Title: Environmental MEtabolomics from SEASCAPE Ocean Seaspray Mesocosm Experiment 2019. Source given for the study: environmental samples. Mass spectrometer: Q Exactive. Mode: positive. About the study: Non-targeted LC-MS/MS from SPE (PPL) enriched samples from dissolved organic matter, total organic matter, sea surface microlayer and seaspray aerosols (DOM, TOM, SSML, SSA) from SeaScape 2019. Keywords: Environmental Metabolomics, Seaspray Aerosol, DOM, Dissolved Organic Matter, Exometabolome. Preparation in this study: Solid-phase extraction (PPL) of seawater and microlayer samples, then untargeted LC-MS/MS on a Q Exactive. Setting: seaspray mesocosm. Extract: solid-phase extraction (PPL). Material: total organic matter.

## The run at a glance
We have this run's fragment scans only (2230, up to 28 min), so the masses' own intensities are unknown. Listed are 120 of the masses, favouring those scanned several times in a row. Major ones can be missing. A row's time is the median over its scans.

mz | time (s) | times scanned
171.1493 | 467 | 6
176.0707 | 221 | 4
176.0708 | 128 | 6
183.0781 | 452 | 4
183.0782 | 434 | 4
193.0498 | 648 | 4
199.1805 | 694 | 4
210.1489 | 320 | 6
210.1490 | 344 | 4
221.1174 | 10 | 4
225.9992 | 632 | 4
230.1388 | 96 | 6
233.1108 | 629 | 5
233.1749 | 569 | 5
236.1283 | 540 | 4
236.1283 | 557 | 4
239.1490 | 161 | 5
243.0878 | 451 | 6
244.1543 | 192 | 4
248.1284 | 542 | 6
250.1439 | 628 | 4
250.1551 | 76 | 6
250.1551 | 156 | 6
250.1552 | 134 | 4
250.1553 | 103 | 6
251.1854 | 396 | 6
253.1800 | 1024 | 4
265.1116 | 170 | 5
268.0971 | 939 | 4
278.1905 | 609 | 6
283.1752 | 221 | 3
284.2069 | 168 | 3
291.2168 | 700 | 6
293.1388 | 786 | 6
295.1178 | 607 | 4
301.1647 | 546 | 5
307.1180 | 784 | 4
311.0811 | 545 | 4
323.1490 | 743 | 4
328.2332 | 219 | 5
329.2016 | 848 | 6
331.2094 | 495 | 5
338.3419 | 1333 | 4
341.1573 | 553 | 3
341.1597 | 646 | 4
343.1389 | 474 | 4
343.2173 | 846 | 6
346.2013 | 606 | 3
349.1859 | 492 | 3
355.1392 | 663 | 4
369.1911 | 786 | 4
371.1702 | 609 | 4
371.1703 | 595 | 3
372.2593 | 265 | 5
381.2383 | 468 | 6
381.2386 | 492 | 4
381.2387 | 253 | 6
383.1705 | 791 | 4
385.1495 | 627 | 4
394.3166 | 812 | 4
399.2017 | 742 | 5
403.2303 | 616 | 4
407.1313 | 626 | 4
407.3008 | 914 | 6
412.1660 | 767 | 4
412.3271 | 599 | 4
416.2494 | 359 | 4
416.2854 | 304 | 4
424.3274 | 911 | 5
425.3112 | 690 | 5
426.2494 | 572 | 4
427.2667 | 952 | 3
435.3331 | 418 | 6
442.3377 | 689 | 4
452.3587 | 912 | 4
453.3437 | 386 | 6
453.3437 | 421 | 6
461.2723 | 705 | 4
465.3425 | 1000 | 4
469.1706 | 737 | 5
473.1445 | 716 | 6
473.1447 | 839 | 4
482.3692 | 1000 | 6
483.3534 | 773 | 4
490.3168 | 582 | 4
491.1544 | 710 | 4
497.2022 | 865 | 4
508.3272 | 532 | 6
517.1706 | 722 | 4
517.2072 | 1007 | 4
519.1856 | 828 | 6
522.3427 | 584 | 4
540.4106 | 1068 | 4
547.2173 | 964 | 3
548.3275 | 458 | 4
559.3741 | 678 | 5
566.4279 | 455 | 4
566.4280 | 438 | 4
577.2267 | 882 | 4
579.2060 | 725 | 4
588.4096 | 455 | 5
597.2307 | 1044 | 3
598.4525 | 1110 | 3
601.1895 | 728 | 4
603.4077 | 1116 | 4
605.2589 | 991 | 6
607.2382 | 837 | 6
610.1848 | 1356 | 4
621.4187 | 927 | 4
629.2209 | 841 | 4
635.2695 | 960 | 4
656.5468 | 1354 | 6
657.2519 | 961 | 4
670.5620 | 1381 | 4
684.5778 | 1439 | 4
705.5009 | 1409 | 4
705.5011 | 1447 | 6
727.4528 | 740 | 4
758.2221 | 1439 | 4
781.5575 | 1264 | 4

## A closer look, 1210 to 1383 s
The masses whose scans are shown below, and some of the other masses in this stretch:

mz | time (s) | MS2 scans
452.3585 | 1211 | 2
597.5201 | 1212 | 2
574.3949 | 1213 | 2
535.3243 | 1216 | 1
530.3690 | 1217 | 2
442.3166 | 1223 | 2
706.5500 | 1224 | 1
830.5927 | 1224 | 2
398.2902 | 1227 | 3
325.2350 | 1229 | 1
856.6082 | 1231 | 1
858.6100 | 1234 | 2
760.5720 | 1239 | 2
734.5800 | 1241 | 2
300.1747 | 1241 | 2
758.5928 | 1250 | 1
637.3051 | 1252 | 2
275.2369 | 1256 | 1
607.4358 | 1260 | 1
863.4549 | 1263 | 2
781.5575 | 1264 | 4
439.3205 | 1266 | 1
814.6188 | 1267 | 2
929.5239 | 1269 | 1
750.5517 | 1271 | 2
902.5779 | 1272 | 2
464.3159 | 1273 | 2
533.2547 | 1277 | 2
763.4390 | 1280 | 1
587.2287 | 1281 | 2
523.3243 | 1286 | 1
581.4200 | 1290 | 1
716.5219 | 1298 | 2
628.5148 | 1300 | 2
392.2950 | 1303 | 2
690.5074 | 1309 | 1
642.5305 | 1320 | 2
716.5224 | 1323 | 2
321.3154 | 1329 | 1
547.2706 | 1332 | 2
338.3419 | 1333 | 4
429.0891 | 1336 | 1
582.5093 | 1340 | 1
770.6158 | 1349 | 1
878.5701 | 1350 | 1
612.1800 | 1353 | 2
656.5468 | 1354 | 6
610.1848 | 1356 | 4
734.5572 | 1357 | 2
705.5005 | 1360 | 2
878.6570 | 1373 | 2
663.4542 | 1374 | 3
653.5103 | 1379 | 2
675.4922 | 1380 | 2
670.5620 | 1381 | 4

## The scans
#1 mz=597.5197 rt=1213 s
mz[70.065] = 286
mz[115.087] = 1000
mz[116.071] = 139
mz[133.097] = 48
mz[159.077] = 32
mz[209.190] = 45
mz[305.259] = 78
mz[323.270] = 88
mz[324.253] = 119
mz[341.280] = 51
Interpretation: Likely formula C35H68N2O5 ([M+H]+, ion C35H69N2O5+). Confidence 0.99. Likely class: Carboxylic acids and derivatives.
Assigned peaks: 341.280: C19H37N2O3+; 324.253: C19H34NO3+; 323.270: C19H35N2O2+; 305.259: C19H33N2O+; 209.190: C14H25O+; 133.097: C5H13N2O2+; 116.071: C5H10NO2+; 115.087: C5H11N2O+; 70.065: C4H8N+
Possible structures for C35H68N2O5 [M+H]+ (probability): CCCCCCCCCCCCCCCC(=O)OC(CCCCCCCCCCC)CC(=O)NC(CCCN)C(=O)O (in silico) (17%); CCCCCCCCCCCCCCCC(=O)OC(CCCCCC)CCCCCCC(=O)NC(CCCN)C(=O)O (13%); something else (70%)

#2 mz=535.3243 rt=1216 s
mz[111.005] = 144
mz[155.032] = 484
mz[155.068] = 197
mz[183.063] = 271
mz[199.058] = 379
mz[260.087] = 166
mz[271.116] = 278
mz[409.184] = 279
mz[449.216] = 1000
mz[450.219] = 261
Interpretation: Likely formula C28H48O8 ([M+Na]+, ion C28H48NaO8+). Confidence 0.94. Likely class: Benzene and substituted derivatives.
Assigned peaks: 449.216: C22H34NaO8+ (loss of C6H14); 409.184: C19H30NaO8+; 271.116: C11H20NaO6+; 199.058: C7H12NaO5+; 183.063: C7H12NaO4+; 155.068: C6H12NaO3+; 155.032: C5H8NaO4+; 111.005: C3H4NaO3+

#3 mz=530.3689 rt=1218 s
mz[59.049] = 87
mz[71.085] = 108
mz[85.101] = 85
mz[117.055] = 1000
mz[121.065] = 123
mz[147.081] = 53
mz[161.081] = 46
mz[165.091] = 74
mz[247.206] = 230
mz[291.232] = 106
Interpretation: Comes out with scan 2, and the two masses fit one molecule, C28H48O8, as [M+Na]+ there and [M+NH4]+ here. [M+NH4]+ of C28H48O8; a weak lead is CCCCCCCCCc1ccc(OCCOCCOCCOCCOCCOCC(=O)OC)cc1 or something close to it. Confidence 0.51.
Assigned peaks: 291.232: C19H31O2+; 247.206: C17H27O+; 165.091: C10H13O2+; 161.081: C7H13O4+; 147.081: C10H11O+; 121.065: C8H9O+; 117.055: C5H9O3+; 85.101: C6H13+; 71.085: C5H11+; 59.049: C3H7O+
Possible structures for C28H48O8 [M+NH4]+ (probability): CCCCCCCCCc1ccc(OCCOCCOCCOCCOCCOCC(=O)OC)cc1 (27%); CCCCCCC(C)(C)c1ccc(OCCOCCOCCOCCOCCOCC(=O)OC)cc1 (in silico) (9%); something else (64%)

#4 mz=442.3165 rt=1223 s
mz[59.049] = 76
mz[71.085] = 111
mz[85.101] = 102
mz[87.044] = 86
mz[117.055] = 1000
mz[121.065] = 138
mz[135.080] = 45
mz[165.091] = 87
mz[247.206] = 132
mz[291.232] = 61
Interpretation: Composition C24H44NO6+; not identified further. Confidence 1.00. Likely class: Phenol ethers.
Assigned peaks: 291.232: C19H31O2+; 247.206: C17H27O+; 165.091: C10H13O2+; 135.080: C9H11O+; 121.065: C8H9O+; 117.055: C5H9O3+; 87.044: C4H7O2+; 85.101: C6H13+; 71.085: C5H11+; 59.049: C3H7O+

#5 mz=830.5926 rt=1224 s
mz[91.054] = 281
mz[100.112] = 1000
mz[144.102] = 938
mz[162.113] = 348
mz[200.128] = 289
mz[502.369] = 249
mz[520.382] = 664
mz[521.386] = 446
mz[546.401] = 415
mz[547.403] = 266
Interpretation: Level 3: DGTS 42:11 | C52H79NO7 | [M+H]+.
Assigned peaks: 547.403: C36H53NO3+•; 521.386: C34H51NO3+•; 502.369: C34H48NO2+; 200.128: C10H18NO3+; 162.113: C7H16NO3+; 144.102: C7H14NO2+; 100.112: C6H14N+; 91.054: C7H7+

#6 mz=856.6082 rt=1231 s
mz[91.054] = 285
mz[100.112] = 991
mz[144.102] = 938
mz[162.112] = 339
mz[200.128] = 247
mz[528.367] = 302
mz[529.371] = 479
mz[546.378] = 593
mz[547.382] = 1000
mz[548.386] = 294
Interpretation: Lipid: DGTS 44:12 (C54H81NO7, [M+H]+). Sum composition; the individual chains are not resolved.
Assigned peaks: 547.382: C39H49NO+•; 546.378: C32H52NO6+; 528.367: C32H50NO5+; 200.128: C10H18NO3+; 162.112: C7H16NO3+; 144.102: C7H14NO2+; 100.112: C6H14N+; 91.054: C7H7+

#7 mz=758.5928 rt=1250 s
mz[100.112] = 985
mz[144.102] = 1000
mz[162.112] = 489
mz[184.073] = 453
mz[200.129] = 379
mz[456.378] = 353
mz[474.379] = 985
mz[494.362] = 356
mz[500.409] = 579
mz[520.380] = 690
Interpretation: Level 3: DGTS 36:5 | C46H79NO7 | [M+H]+.
Assigned peaks: 500.409: C32H54NO3+; 474.379: C26H52NO6+; 200.129: C10H18NO3+; 162.112: C7H16NO3+; 144.102: C7H14NO2+; 100.112: C6H14N+

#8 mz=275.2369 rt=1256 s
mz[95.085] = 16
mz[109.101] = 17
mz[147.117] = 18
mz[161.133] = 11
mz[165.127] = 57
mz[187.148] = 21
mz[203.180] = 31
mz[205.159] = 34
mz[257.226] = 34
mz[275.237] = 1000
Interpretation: Composition C19H31O+; not identified further. Confidence 1.00.
Assigned peaks: 275.237: precursor; 257.226: C19H29+ (loss of H2O); 205.159: C14H21O+ (loss of C5H10); 203.180: C15H23+ (loss of C4H8O); 187.148: C14H19+ (loss of C5H12O); 165.127: C11H17O+; 161.133: C12H17+; 147.117: C11H15+; 109.101: C8H13+; 95.085: C7H11+

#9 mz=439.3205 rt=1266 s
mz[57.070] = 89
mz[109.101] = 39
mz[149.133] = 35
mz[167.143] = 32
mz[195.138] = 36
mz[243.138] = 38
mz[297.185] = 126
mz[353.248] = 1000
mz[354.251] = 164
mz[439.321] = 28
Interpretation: Composition C29H43O3+; not identified further. Confidence 0.97.
Assigned peaks: 439.321: precursor; 353.248: C24H33O2+ (loss of C5H10O); 297.185: C20H25O2+; 57.070: C4H9+

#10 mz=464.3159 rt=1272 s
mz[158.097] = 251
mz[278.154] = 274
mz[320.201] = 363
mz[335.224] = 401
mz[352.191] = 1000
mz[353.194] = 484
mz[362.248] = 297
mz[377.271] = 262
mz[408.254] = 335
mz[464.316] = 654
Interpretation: Composition C30H42NO3+; not identified further. Confidence 0.92.
Assigned peaks: 464.316: precursor; 408.254: C26H34NO3+ (loss of C4H8); 377.271: C26H35NO+•; 362.248: C25H32NO+; 352.191: C22H26NO3+; 335.224: C23H29NO+•; 320.201: C22H26NO+; 278.154: C19H20NO+; 158.097: C11H12N+

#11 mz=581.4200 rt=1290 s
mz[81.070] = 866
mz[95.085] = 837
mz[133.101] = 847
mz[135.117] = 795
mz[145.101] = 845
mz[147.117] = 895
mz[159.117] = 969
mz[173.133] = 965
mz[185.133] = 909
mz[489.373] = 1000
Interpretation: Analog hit: Alisol F 24-acetate | CC(=O)OC(C1CC(C)C2=C3CC(O)C4C5(C)CCC(=O)C(C)(C)C5CCC4(C)C3(C)CC2O1)C(C)(C)O | [M+H-H2O]+ | delta +68.0626 | +C5H8. That gives C37H57O5+. The scaffold is a hypothesis.
Assigned peaks: 185.133: C14H17+; 173.133: C13H17+; 159.117: C12H15+; 147.117: C11H15+; 145.101: C11H13+; 135.117: C10H15+; 133.101: C10H13+; 95.085: C7H11+; 81.070: C6H9+

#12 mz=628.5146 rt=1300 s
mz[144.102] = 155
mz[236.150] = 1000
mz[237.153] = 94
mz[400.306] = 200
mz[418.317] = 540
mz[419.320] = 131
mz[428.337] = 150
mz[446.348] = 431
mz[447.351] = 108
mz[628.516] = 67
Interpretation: Fragments are those of a DGTS or DGTA betaine lipid. Mass fits DGTS 26:0, C36H69NO7, as [M+H]+. Only the total of carbons and double bonds is known.
Assigned peaks: 628.516: precursor; 446.348: C24H48NO6+; 428.337: C24H46NO5+; 418.317: C22H44NO6+; 400.306: C22H42NO5+; 236.150: C10H22NO5+; 144.102: C7H14NO2+

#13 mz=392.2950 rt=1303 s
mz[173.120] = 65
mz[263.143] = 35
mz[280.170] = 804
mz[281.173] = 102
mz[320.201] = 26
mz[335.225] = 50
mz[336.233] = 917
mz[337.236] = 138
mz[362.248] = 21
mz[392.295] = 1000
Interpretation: Likely formula C27H37NO ([M+H]+, ion C27H38NO+). Confidence 0.80.
Assigned peaks: 392.295: precursor; 336.233: C23H30NO+ (loss of C4H8); 280.170: C19H22NO+

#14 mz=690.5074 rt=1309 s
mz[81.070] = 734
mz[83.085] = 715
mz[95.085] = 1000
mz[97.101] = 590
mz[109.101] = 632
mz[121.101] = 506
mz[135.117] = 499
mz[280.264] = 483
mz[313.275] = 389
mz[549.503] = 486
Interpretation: Lipid PE 32:1 (C37H72NO8P, [M+H]+); chains and positions are not fixed. Confidence 0.95.
Assigned peaks: 280.264: C18H34NO+; 135.117: C10H15+; 121.101: C9H13+; 109.101: C8H13+; 97.101: C7H13+; 95.085: C7H11+; 83.085: C6H11+; 81.070: C6H9+

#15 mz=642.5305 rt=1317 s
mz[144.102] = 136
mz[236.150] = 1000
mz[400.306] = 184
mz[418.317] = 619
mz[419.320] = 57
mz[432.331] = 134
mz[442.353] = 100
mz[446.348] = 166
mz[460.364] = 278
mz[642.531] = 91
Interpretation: [M+H]+ of DGTS 27:0, C37H71NO7 (rule-based lipid annotation).
Assigned peaks: 642.531: precursor; 460.364: C25H50NO6+; 446.348: C24H48NO6+; 442.353: C25H48NO5+; 418.317: C22H44NO6+; 400.306: C22H42NO5+; 236.150: C10H22NO5+; 144.102: C7H14NO2+

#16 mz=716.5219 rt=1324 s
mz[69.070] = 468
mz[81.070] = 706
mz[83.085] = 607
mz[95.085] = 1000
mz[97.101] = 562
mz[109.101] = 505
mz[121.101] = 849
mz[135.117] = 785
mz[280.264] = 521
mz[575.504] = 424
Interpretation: Level 3: PE 34:2 | C39H74NO8P | [M+H]+. Sum composition; the individual chains are not resolved.
Assigned peaks: 575.504: C37H67O4+; 280.264: C18H34NO+; 135.117: C10H15+; 121.101: C9H13+; 109.101: C8H13+; 97.101: C7H13+; 95.085: C7H11+; 83.085: C6H11+; 81.070: C6H9+; 69.070: C5H9+

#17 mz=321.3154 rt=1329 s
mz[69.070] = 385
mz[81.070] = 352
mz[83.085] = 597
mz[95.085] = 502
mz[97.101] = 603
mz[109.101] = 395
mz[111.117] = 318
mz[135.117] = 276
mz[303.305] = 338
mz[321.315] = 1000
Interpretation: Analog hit: FA 18:1 | [M+H-H2O]+ | delta +56.0626 | +C4H8. Ion formula C22H41O+. Most simply C4H8 more (longer chain), position undetermined.
Assigned peaks: 321.315: precursor; 303.305: C22H39+ (loss of H2O); 135.117: C10H15+; 111.117: C8H15+; 109.101: C8H13+; 97.101: C7H13+; 95.085: C7H11+; 83.085: C6H11+; 81.070: C6H9+; 69.070: C5H9+

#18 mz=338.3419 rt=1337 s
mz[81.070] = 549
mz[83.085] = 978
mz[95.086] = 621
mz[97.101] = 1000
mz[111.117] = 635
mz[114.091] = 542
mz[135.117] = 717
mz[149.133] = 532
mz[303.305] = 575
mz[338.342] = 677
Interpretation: FA 22:1 amide, C22H43NO, [M+H]+ (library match). Double-bond position and branching are not determined. (fatty acid amide).
Assigned peaks: 338.342: precursor; 303.305: C22H39+ (loss of H2O + NH3); 149.133: C11H17+; 135.117: C10H15+; 114.091: C6H12NO+; 111.117: C8H15+; 97.101: C7H13+; 95.086: C7H11+; 83.085: C6H11+; 81.070: C6H9+

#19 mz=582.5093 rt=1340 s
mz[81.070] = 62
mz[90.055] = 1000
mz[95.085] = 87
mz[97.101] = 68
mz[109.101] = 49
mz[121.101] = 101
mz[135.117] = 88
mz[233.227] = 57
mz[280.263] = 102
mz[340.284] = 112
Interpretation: Composition C35H68NO5+; not identified further. Confidence 1.00. Likely class: Carboxylic acids and derivatives.
Assigned peaks: 340.284: C20H38NO3+; 280.263: C18H34NO+; 233.227: C17H29+; 135.117: C10H15+; 121.101: C9H13+; 109.101: C8H13+; 97.101: C7H13+; 95.085: C7H11+; 90.055: C3H8NO2+; 81.070: C6H9+

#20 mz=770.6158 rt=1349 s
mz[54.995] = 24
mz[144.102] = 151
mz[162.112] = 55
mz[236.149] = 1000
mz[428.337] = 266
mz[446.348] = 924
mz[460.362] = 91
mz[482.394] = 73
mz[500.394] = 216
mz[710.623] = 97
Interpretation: Fragments with one fitting formula: 162.112 C7H16NO3+, 144.102 C7H14NO2+. No formula scored well. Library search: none.

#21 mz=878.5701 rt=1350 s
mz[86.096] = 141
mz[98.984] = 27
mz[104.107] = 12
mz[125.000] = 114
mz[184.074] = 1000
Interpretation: Fragments are those of a phosphatidylcholine. Mass fits PC 44:12, C52H80NO8P, as [M+H]+. Sum composition; the individual chains are not resolved.
Assigned peaks: 184.074: C5H15NO4P+; 125.000: C2H6O4P+; 86.096: C5H12N+

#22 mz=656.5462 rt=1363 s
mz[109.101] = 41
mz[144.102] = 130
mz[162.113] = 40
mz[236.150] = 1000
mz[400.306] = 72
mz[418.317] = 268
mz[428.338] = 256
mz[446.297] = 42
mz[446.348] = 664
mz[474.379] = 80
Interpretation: Lipid: DGTS 28:0 (C38H73NO7, [M+H]+).
Assigned peaks: 474.379: C26H52NO6+; 446.348: C24H48NO6+; 428.338: C24H46NO5+; 418.317: C22H44NO6+; 400.306: C22H42NO5+; 236.150: C10H22NO5+; 162.113: C7H16NO3+; 144.102: C7H14NO2+; 109.101: C8H13+

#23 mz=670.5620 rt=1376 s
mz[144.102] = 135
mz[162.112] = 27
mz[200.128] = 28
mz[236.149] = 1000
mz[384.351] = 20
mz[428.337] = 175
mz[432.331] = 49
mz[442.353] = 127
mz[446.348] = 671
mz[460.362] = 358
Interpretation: Level 3: DGTS 29:0 | C39H75NO7 | [M+H]+. Sum composition; the individual chains are not resolved.
Assigned peaks: 460.362: C25H50NO6+; 446.348: C24H48NO6+; 442.353: C25H48NO5+; 432.331: C23H46NO6+; 428.337: C24H46NO5+; 236.149: C10H22NO5+; 144.102: C7H14NO2+

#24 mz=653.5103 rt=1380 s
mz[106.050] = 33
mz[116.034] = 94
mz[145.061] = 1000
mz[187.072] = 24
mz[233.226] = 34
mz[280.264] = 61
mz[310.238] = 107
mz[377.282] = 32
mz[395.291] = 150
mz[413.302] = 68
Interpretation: Likely formula C37H68N2O7 ([M+H]+, ion C37H69N2O7+). Confidence 1.00. Likely class: Carboxylic acids and derivatives.
Assigned peaks: 395.291: C22H39N2O4+; 310.238: C18H32NO3+; 280.264: C18H34NO+; 145.061: C5H9N2O3+; 116.034: C4H6NO3+
Possible structures for C37H68N2O7 [M+H]+ (probability): CC(C)CCCCCCCC=CCCC(=O)OC(CCCCCCCCCCCC(C)C)CC(=O)NCC(=O)NC(CO)C(=O)O (46%); CCCCCC=CCCCCCCCC(=O)OC(CCCCCCCC)CCCCCCCC(=O)NCC(=O)NC(CO)C(=O)O (9%); something else (45%)

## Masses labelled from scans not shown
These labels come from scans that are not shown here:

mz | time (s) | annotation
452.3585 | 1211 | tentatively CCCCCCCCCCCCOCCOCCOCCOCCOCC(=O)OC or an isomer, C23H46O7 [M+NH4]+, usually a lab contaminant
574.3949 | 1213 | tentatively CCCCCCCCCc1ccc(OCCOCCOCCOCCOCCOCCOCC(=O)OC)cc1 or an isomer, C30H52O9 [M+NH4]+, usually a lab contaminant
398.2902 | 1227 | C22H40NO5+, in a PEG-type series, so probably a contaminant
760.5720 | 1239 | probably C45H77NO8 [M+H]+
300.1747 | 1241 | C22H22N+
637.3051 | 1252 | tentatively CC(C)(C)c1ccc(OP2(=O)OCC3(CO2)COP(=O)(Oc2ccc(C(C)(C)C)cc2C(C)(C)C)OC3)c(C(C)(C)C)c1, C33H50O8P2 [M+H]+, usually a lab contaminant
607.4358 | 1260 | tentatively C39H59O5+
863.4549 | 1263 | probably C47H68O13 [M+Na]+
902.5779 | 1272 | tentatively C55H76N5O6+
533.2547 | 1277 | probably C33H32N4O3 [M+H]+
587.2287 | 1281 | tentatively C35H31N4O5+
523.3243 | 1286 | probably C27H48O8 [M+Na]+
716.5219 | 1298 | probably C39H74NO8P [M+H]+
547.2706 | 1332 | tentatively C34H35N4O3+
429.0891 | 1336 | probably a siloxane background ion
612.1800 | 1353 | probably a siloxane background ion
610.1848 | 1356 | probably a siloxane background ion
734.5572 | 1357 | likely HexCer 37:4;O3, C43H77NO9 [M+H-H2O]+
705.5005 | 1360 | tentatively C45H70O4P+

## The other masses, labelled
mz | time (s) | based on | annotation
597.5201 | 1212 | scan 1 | probably C35H68N2O5 [M+H]+
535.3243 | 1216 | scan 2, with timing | probably [M+Na]+ of the molecule that gives 530.3690 (tentatively CCCCCCCCCc1ccc(OCCOCCOCCOCCOCCOCC(=O)OC)cc1 or an isomer), usually a lab contaminant
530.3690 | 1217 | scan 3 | tentatively CCCCCCCCCc1ccc(OCCOCCOCCOCCOCCOCC(=O)OC)cc1 or an isomer, C28H48O8 [M+NH4]+, usually a lab contaminant
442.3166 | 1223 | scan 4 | C24H44NO6+, in a PEG-type series, so probably a contaminant
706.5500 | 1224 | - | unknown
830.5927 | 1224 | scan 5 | DGTS 42:11, C52H79NO7 [M+H]+
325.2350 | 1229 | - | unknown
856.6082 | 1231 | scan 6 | DGTS 44:12, C54H81NO7 [M+H]+
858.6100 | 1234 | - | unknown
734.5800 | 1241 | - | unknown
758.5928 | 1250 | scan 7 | DGTS 36:5, C46H79NO7 [M+H]+
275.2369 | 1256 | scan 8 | C19H31O+
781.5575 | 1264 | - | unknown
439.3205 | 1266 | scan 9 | C29H43O3+
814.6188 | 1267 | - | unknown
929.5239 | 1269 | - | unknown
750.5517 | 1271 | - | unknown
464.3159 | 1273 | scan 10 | C30H42NO3+
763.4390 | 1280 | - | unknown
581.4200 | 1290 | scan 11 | C37H57O5+
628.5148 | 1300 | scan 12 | DGTS 26:0, C36H69NO7 [M+H]+
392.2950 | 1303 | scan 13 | probably C27H37NO [M+H]+
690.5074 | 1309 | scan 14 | PE 32:1, C37H72NO8P [M+H]+
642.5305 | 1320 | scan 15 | DGTS 27:0, C37H71NO7 [M+H]+
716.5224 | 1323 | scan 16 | PE 34:2, C39H74NO8P [M+H]+
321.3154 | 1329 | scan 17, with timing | probably [M+H-NH3]+ of the molecule that gives 338.3419 (putatively FA 22:1 amide), usually a lab contaminant
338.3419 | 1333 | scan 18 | putatively FA 22:1 amide, C22H43NO [M+H]+, usually a lab contaminant
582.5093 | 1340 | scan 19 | C35H68NO5+
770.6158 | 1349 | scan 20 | unknown
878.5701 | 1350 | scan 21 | PC 44:12, C52H80NO8P [M+H]+
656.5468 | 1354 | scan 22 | DGTS 28:0, C38H73NO7 [M+H]+
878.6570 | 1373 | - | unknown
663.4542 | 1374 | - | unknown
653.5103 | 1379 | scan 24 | probably C37H68N2O7 [M+H]+
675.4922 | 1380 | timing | probably [M+Na]+ of the molecule that gives 653.5103 (C37H68N2O7)
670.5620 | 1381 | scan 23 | DGTS 29:0, C39H75NO7 [M+H]+

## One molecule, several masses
- At 1217 s, 2 masses probably come from one molecule, tentatively CCCCCCCCCc1ccc(OCCOCCOCCOCCOCCOCC(=O)OC)cc1 or an isomer (C28H48O8), usually a lab contaminant: 530.3690 [M+NH4]+ and 535.3243 [M+Na]+.
- At 1333 s, 2 masses probably come from one molecule, putatively FA 22:1 amide (C22H43NO), usually a lab contaminant: 338.3419 [M+H]+ and 321.3154 [M+H-NH3]+.
- At 1379 s, 2 masses probably come from one molecule, C37H68N2O7: 653.5103 [M+H]+ and 675.4922 [M+Na]+.